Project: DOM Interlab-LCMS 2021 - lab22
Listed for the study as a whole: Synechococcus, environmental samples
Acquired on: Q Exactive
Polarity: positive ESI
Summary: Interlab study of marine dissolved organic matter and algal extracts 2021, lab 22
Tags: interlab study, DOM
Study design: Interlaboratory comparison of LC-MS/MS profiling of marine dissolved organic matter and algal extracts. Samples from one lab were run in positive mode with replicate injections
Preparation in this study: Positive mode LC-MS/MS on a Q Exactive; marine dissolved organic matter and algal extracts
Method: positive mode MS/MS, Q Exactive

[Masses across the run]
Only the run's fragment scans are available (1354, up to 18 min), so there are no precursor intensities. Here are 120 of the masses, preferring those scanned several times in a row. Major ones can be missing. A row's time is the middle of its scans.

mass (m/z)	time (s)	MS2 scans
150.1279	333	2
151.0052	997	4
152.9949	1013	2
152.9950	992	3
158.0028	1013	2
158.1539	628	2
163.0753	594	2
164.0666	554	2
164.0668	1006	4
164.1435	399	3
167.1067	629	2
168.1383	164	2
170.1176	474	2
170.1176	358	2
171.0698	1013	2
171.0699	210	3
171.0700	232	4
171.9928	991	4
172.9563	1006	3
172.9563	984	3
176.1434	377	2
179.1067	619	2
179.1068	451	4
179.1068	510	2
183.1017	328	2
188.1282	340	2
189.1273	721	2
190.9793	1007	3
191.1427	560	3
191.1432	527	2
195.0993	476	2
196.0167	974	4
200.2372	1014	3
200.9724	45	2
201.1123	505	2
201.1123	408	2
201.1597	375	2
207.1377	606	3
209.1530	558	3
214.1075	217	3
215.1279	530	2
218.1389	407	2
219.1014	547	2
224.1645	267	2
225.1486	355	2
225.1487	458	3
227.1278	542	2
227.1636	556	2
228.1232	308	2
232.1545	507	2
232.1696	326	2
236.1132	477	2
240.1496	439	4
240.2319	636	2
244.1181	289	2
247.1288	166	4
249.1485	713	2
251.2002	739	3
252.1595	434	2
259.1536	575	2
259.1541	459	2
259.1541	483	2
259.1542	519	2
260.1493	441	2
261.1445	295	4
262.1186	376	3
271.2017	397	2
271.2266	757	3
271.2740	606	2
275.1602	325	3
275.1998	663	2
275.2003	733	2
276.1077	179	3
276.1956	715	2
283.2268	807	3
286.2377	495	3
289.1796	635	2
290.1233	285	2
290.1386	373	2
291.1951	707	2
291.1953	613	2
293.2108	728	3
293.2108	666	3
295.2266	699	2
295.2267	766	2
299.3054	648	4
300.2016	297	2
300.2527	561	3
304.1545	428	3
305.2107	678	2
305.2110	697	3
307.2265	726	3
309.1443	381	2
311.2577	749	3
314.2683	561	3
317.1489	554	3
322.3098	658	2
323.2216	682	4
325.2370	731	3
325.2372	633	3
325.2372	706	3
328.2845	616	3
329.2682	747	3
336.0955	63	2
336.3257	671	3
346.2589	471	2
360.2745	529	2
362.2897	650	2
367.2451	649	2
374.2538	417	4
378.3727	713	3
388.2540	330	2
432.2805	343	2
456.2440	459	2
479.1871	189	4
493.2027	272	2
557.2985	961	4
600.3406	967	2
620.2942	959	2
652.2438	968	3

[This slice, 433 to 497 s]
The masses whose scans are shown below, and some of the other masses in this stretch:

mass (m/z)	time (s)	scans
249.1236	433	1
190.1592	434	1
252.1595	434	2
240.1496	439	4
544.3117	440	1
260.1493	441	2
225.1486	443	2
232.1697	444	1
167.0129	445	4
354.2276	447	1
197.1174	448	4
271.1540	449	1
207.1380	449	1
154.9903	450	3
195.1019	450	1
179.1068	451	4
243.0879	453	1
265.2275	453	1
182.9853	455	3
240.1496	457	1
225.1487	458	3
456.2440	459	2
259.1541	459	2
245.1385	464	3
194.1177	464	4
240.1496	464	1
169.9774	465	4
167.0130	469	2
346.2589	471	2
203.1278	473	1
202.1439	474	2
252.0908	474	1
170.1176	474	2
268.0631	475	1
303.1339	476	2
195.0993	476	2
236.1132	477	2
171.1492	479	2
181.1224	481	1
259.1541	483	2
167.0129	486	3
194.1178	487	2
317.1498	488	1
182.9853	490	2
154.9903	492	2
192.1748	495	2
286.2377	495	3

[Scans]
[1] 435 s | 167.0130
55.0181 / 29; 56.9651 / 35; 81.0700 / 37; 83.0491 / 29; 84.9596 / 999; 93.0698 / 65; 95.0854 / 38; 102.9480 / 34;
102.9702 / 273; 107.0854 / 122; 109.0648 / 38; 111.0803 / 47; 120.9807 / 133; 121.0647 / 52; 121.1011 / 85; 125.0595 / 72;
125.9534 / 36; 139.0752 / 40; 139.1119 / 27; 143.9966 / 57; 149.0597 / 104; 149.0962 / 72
Likely inorganic or metal-containing ion.

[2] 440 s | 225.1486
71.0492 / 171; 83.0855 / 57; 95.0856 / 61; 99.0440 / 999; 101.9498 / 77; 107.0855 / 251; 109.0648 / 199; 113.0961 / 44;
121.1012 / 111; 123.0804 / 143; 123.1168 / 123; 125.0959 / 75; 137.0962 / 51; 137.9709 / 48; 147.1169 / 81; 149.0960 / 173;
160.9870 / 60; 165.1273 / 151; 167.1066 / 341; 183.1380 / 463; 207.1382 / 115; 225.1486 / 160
Fragment formulas: 183.1380 C11H19O2+, 167.1066 C10H15O2+, 99.0440 C5H7O2+. The ion is C13H21O3+.

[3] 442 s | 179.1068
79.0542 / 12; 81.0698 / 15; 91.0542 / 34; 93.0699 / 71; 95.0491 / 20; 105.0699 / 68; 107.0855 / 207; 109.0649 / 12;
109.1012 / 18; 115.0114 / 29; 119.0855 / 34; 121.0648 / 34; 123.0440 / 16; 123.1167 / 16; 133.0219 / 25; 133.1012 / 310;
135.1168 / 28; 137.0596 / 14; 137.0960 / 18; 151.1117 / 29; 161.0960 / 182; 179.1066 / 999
The ion is C11H15O2+.

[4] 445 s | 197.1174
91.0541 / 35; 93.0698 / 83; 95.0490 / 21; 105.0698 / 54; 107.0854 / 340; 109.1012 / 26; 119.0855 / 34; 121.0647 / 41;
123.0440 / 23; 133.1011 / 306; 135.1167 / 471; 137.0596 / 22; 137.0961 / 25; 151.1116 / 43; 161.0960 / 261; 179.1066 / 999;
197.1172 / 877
Fragment formulas: 179.1066 C11H15O2+, 161.0960 C11H13O+, 135.1167 C10H15+, 133.1011 C10H13+, 107.0854 C8H11+, 93.0698 C7H9+. Loliolide, C11H16O3, [M+H]+, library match (level 2). SMILES CC1(C)CC(O)CC2(C)OC(=O)C=C12 A positional isomer or stereoisomer could give the same spectrum.

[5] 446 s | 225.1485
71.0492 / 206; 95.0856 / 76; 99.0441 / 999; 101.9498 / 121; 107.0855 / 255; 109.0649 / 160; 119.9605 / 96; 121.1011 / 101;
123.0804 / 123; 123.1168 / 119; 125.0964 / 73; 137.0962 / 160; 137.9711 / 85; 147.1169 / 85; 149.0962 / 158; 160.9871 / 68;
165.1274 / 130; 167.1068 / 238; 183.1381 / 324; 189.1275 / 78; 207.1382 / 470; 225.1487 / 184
Assigned product ions: 207.1382 C13H19O2+, 183.1381 C11H19O2+, 99.0441 C5H7O2+. The ion is C13H21O3+.

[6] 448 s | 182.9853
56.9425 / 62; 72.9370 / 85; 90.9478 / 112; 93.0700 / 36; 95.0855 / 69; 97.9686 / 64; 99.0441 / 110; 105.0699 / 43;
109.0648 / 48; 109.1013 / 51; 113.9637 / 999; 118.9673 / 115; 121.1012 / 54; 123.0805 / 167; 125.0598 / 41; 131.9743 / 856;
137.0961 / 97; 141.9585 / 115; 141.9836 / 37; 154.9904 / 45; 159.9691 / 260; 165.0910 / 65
Likely iron adduct ion: FeC5H7N2O2+. A better scan would help confirm this.

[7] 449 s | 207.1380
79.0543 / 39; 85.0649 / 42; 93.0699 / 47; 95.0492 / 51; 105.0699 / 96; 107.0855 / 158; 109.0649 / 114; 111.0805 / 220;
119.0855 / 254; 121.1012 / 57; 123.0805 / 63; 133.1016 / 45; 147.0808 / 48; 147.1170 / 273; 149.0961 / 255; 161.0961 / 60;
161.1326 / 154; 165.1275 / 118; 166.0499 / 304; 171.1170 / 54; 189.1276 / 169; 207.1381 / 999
Assigned ions: 149.0961 C10H13O+, 147.1170 C11H15+, 119.0855 C9H11+, 111.0805 C7H11O+. The ion is C13H19O2+.

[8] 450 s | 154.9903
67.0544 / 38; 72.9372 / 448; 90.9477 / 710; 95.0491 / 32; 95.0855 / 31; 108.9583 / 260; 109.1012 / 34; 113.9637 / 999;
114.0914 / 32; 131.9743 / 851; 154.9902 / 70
Likely inorganic or metal-containing ion.

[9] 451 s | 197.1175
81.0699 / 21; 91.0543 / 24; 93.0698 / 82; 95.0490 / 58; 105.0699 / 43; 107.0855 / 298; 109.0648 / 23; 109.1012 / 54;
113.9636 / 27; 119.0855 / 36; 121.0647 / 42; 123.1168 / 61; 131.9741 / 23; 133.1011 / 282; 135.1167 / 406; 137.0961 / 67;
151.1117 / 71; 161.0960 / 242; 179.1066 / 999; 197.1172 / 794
Losses: H2O (water) to 179.1066. Neutral formula C11H16O3 ([M+H]+); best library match Loliolide, SMILES CC1(C)CC(O)CC2(C)OC(=O)C=C12. Regioisomers cannot be ruled out by MS2. Class: Organoheterocyclic compounds / Benzofurans.

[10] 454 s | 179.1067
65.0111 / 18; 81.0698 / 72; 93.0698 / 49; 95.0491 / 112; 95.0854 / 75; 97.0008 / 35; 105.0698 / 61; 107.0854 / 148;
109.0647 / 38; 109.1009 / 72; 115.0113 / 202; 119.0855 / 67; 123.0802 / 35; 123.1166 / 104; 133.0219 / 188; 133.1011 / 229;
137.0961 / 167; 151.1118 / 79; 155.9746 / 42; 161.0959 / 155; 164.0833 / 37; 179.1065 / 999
Fragments: 161.0959 C11H13O+, 137.0961 C9H13O+, 133.1011 C10H13+, 107.0854 C8H11+. The ion is C11H15O2+.

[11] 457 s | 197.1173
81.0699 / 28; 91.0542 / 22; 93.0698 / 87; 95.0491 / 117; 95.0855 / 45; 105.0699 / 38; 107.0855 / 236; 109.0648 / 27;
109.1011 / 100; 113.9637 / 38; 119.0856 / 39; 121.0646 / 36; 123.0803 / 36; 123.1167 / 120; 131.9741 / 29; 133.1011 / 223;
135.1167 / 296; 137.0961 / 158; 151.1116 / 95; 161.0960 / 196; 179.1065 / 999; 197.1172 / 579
Fragments: 179.1065 C11H15O2+, 135.1167 C10H15+, 107.0855 C8H11+. Loliolide, C11H16O3, [M+H]+, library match (level 2). SMILES CC1(C)CC(O)CC2(C)OC(=O)C=C12 A positional isomer or stereoisomer could give the same spectrum.

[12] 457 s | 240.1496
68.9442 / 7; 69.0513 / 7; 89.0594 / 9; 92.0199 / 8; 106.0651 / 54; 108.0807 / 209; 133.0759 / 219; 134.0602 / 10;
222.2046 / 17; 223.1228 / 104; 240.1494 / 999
Assigned product ions: 223.1228 C15H15N2+, 133.0759 C8H9N2+, 108.0807 C7H10N+. Best structure, with high confidence: Ditolylguanidine, Cc1ccccc1N=C(N)Nc1ccccc1C (C15H17N3, [M+H]+). Likely class: Benzene and substituted derivatives.
Structure candidates for C15H17N3 [M+H]+, most likely first:
  Ditolylguanidine, Cc1ccccc1N=C(N)Nc1ccccc1C: 95%
  none of these: 5%

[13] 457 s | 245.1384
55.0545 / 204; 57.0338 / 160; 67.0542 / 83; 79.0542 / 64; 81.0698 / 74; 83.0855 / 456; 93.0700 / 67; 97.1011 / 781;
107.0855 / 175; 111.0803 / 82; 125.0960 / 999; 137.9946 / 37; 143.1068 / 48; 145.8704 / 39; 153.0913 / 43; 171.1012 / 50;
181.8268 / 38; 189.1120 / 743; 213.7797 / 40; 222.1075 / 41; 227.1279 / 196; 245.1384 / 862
Fragment formulas: 189.1120 C9H17O4+, 125.0960 C8H13O+, 97.1011 C7H13+. Level 3: related to the [M+H]+ ion of Diethyl 2-methyl-3-oxosuccinate, CCOC(=O)C(=O)C(C)C(=O)OCC, with +C3H6 (+42.0470 Da). Likely C12H20O5, observed as [M+H]+. The formula is firmer than the structure.

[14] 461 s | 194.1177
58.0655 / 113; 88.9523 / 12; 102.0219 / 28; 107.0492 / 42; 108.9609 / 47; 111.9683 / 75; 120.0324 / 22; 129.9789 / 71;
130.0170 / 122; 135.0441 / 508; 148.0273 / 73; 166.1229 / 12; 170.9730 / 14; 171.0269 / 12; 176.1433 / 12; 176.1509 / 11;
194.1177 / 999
Best ion formula, uncertain: C11H16NO2+. The call may need more than this one scan.
Structure candidates for C11H16NO2 [M]+, most likely first:
  (4-carboxyphenyl)methyl-trimethylazanium, C[N+](C)(C)Cc1ccc(C(=O)O)cc1: 41%
  (3-carboxyphenyl)methyl-trimethylazanium, C[N+](C)(C)Cc1cccc(C(=O)O)c1: 4%
  none of these: 55%

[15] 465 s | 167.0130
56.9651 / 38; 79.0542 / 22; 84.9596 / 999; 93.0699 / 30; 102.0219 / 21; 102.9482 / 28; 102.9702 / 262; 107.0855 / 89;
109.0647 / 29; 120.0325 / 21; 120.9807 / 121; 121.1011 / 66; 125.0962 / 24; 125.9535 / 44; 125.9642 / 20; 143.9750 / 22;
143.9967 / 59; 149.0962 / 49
Likely inorganic or metal-containing ion.

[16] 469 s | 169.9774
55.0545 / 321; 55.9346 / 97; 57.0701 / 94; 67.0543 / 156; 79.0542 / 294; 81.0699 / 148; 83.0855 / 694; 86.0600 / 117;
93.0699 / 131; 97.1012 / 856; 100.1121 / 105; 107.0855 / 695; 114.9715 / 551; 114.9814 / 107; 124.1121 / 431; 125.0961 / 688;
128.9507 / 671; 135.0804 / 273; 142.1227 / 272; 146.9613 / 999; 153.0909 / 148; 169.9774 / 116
Likely inorganic or metal-containing ion. A better scan would help confirm this.

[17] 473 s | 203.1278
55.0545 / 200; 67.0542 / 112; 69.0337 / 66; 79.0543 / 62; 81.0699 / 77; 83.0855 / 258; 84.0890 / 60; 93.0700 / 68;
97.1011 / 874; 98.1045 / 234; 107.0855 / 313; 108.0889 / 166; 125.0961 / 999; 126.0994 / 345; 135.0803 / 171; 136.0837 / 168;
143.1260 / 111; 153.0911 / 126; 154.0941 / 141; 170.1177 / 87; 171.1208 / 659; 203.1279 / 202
Fragment formulas: 135.0803 C9H11O+, 125.0961 C8H13O+, 107.0855 C8H11+, 97.1011 C7H13+, 83.0855 C6H11+, 55.0545 C4H7+. [M+H]+ of C10H18O4; a weak lead is COC(=O)CCCCCCCC(=O)O or something close to it.
Structure candidates for C10H18O4 [M+H]+, most likely first:
  COC(=O)CCCCCCCC(=O)O: 18%
  Sebacic acid, O=C(O)CCCCCCCCC(=O)O: 9%
  none of these: 73%

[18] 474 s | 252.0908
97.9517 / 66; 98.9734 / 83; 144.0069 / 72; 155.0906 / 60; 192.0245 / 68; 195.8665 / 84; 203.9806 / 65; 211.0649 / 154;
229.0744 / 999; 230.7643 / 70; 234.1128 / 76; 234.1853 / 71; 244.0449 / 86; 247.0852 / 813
Likely metal adduct ion.

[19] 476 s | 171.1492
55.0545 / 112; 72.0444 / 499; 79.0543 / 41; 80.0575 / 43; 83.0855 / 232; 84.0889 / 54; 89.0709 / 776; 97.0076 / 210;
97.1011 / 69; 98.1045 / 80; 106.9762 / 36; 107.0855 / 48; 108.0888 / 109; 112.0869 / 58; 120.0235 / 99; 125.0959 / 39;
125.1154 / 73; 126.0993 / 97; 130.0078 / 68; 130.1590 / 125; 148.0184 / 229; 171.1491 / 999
Peaks explained: 107.0855 C8H11+, 97.1011 C7H13+, 89.0709 C3H9N2O+, 83.0855 C6H11+, 72.0444 C3H6NO+, 55.0545 C4H7+. Ion C9H19N2O+, likely [M+H]+ of C9H18N2O; structure open.
Structure candidates for C9H18N2O [M+H]+, most likely first:
  3-Cyclohexyl-1,1-dimethylurea, CN(C)C(=O)NC1CCCCC1: 48%
  none of these: 52%

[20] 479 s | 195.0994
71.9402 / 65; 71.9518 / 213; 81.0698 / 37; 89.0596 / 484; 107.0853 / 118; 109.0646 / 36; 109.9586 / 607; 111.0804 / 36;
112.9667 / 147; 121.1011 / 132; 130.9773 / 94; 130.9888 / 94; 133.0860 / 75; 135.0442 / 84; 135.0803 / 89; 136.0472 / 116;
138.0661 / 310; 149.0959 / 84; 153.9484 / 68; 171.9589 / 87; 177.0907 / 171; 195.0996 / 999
Best ion formula, uncertain: C9H16NaO3+. The call may need more than this one scan.

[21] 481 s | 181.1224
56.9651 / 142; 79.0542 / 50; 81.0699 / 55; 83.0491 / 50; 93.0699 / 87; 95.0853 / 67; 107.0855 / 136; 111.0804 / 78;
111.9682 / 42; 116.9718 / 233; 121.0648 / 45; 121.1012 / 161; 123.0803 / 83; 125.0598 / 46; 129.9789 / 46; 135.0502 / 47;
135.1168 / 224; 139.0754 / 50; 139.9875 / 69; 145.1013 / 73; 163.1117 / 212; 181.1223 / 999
Assigned product ions: 163.1117 C11H15O+, 135.1168 C10H15+. The ion is C11H17O2+.

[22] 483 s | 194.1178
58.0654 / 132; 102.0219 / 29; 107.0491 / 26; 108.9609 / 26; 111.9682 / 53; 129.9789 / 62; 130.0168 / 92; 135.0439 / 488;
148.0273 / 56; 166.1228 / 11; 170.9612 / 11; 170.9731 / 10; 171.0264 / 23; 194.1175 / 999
Best ion formula, uncertain: C11H16NO2+. The call may need more than this one scan.
Structure candidates for C11H16NO2 [M]+, most likely first:
  (4-carboxyphenyl)methyl-trimethylazanium, C[N+](C)(C)Cc1ccc(C(=O)O)cc1: 41%
  (3-carboxyphenyl)methyl-trimethylazanium, C[N+](C)(C)Cc1cccc(C(=O)O)c1: 4%
  none of these: 55%

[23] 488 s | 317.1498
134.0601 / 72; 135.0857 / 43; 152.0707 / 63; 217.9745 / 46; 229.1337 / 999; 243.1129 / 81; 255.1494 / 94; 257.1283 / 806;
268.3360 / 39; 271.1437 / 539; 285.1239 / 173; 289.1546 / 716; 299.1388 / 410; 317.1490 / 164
Assigned ions: 257.1283 C15H17N2O2+, 229.1337 C14H17N2O+. Ion C17H21N2O4+, likely [M+H]+ of C17H20N2O4; structure open. Likely class: Tetrapyrroles and derivatives.
Structure candidates for C17H20N2O4 [M+H]+, most likely first:
  CCC1=C(C)C(=O)NC1=Cc1[nH]c(C=O)c(CCC(=O)O)c1C (in silico): 11%
  CCC1=C(C)C(=Cc2[nH]c(C=O)c(CCC(=O)O)c2C)NC1=O (in silico): 5%
  none of these: 84%

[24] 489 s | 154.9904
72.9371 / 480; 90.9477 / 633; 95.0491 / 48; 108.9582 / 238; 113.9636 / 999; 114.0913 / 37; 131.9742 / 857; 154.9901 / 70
Likely inorganic or metal-containing ion.

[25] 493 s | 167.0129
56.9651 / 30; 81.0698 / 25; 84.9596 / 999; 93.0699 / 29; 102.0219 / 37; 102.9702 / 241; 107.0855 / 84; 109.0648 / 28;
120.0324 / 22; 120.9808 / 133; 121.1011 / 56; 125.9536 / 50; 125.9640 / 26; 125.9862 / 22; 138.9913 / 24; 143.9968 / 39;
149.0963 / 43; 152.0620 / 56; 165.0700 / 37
Likely inorganic or metal-containing ion.

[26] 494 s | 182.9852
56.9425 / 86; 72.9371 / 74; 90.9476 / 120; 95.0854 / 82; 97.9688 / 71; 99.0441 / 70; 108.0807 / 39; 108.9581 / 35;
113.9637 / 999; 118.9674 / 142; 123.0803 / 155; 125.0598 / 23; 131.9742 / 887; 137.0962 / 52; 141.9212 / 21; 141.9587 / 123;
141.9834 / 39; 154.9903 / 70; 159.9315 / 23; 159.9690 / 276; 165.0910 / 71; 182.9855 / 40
Likely inorganic or metal-containing ion. A better scan would help confirm this.

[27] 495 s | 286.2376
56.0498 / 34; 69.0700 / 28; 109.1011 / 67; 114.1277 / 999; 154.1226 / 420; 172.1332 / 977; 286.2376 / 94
Assigned ions: 172.1332 C9H18NO2+, 154.1226 C9H16NO+, 114.1277 C7H16N+, 109.1011 C8H13+. Ion C16H32NO3+, likely [M+H]+ of C16H31NO3; structure open.

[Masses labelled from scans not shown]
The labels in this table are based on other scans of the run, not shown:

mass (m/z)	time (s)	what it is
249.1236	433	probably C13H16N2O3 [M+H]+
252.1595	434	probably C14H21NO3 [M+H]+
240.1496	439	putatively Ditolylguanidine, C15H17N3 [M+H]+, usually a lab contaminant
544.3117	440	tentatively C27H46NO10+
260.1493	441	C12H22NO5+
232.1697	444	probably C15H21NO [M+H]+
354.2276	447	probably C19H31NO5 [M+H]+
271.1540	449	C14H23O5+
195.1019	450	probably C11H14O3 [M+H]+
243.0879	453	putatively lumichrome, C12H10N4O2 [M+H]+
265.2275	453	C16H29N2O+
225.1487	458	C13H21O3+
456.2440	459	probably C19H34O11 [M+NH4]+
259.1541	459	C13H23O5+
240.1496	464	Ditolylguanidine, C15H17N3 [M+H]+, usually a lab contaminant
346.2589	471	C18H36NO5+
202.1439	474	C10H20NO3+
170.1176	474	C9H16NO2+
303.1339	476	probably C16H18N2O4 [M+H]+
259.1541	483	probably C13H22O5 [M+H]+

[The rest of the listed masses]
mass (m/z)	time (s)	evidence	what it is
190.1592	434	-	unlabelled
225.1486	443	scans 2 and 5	C13H21O3+
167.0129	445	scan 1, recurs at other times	probably an inorganic or metal-containing ion (perhaps background, or a peak's tail)
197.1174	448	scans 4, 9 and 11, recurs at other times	putatively Loliolide, C11H16O3 [M+H]+ (perhaps background, or a peak's tail)
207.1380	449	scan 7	C13H19O2+
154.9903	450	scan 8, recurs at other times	probably an inorganic or metal-containing ion (perhaps background, or a peak's tail)
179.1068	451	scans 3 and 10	C11H15O2+
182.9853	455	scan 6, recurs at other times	probably an iron adduct ion (perhaps background, or a peak's tail)
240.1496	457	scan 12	Ditolylguanidine, C15H17N3 [M+H]+, usually a lab contaminant
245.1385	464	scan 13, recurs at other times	probably C12H20O5 [M+H]+ (perhaps background, or a peak's tail)
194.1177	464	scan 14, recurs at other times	tentatively C11H16NO2+ (perhaps background, or a peak's tail)
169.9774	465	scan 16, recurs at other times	probably an inorganic or metal-containing ion (perhaps background, or a peak's tail)
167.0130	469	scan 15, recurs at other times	probably an inorganic or metal-containing ion (perhaps background, or a peak's tail)
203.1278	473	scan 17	tentatively COC(=O)CCCCCCCC(=O)O or an isomer, C10H18O4 [M+H]+
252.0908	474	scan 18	probably a metal adduct ion
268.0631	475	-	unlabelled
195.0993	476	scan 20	tentatively C9H16NaO3+
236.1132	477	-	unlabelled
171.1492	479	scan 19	probably C9H18N2O [M+H]+
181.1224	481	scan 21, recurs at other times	C11H17O2+ (perhaps background, or a peak's tail)
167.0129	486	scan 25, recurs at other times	probably an inorganic or metal-containing ion (perhaps background, or a peak's tail)
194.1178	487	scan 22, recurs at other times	tentatively C11H16NO2+ (perhaps background, or a peak's tail)
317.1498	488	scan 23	probably C17H20N2O4 [M+H]+
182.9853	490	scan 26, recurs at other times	probably an inorganic or metal-containing ion (perhaps background, or a peak's tail)
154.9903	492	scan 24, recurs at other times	probably an inorganic or metal-containing ion (perhaps background, or a peak's tail)
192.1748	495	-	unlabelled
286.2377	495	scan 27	probably C16H31NO3 [M+H]+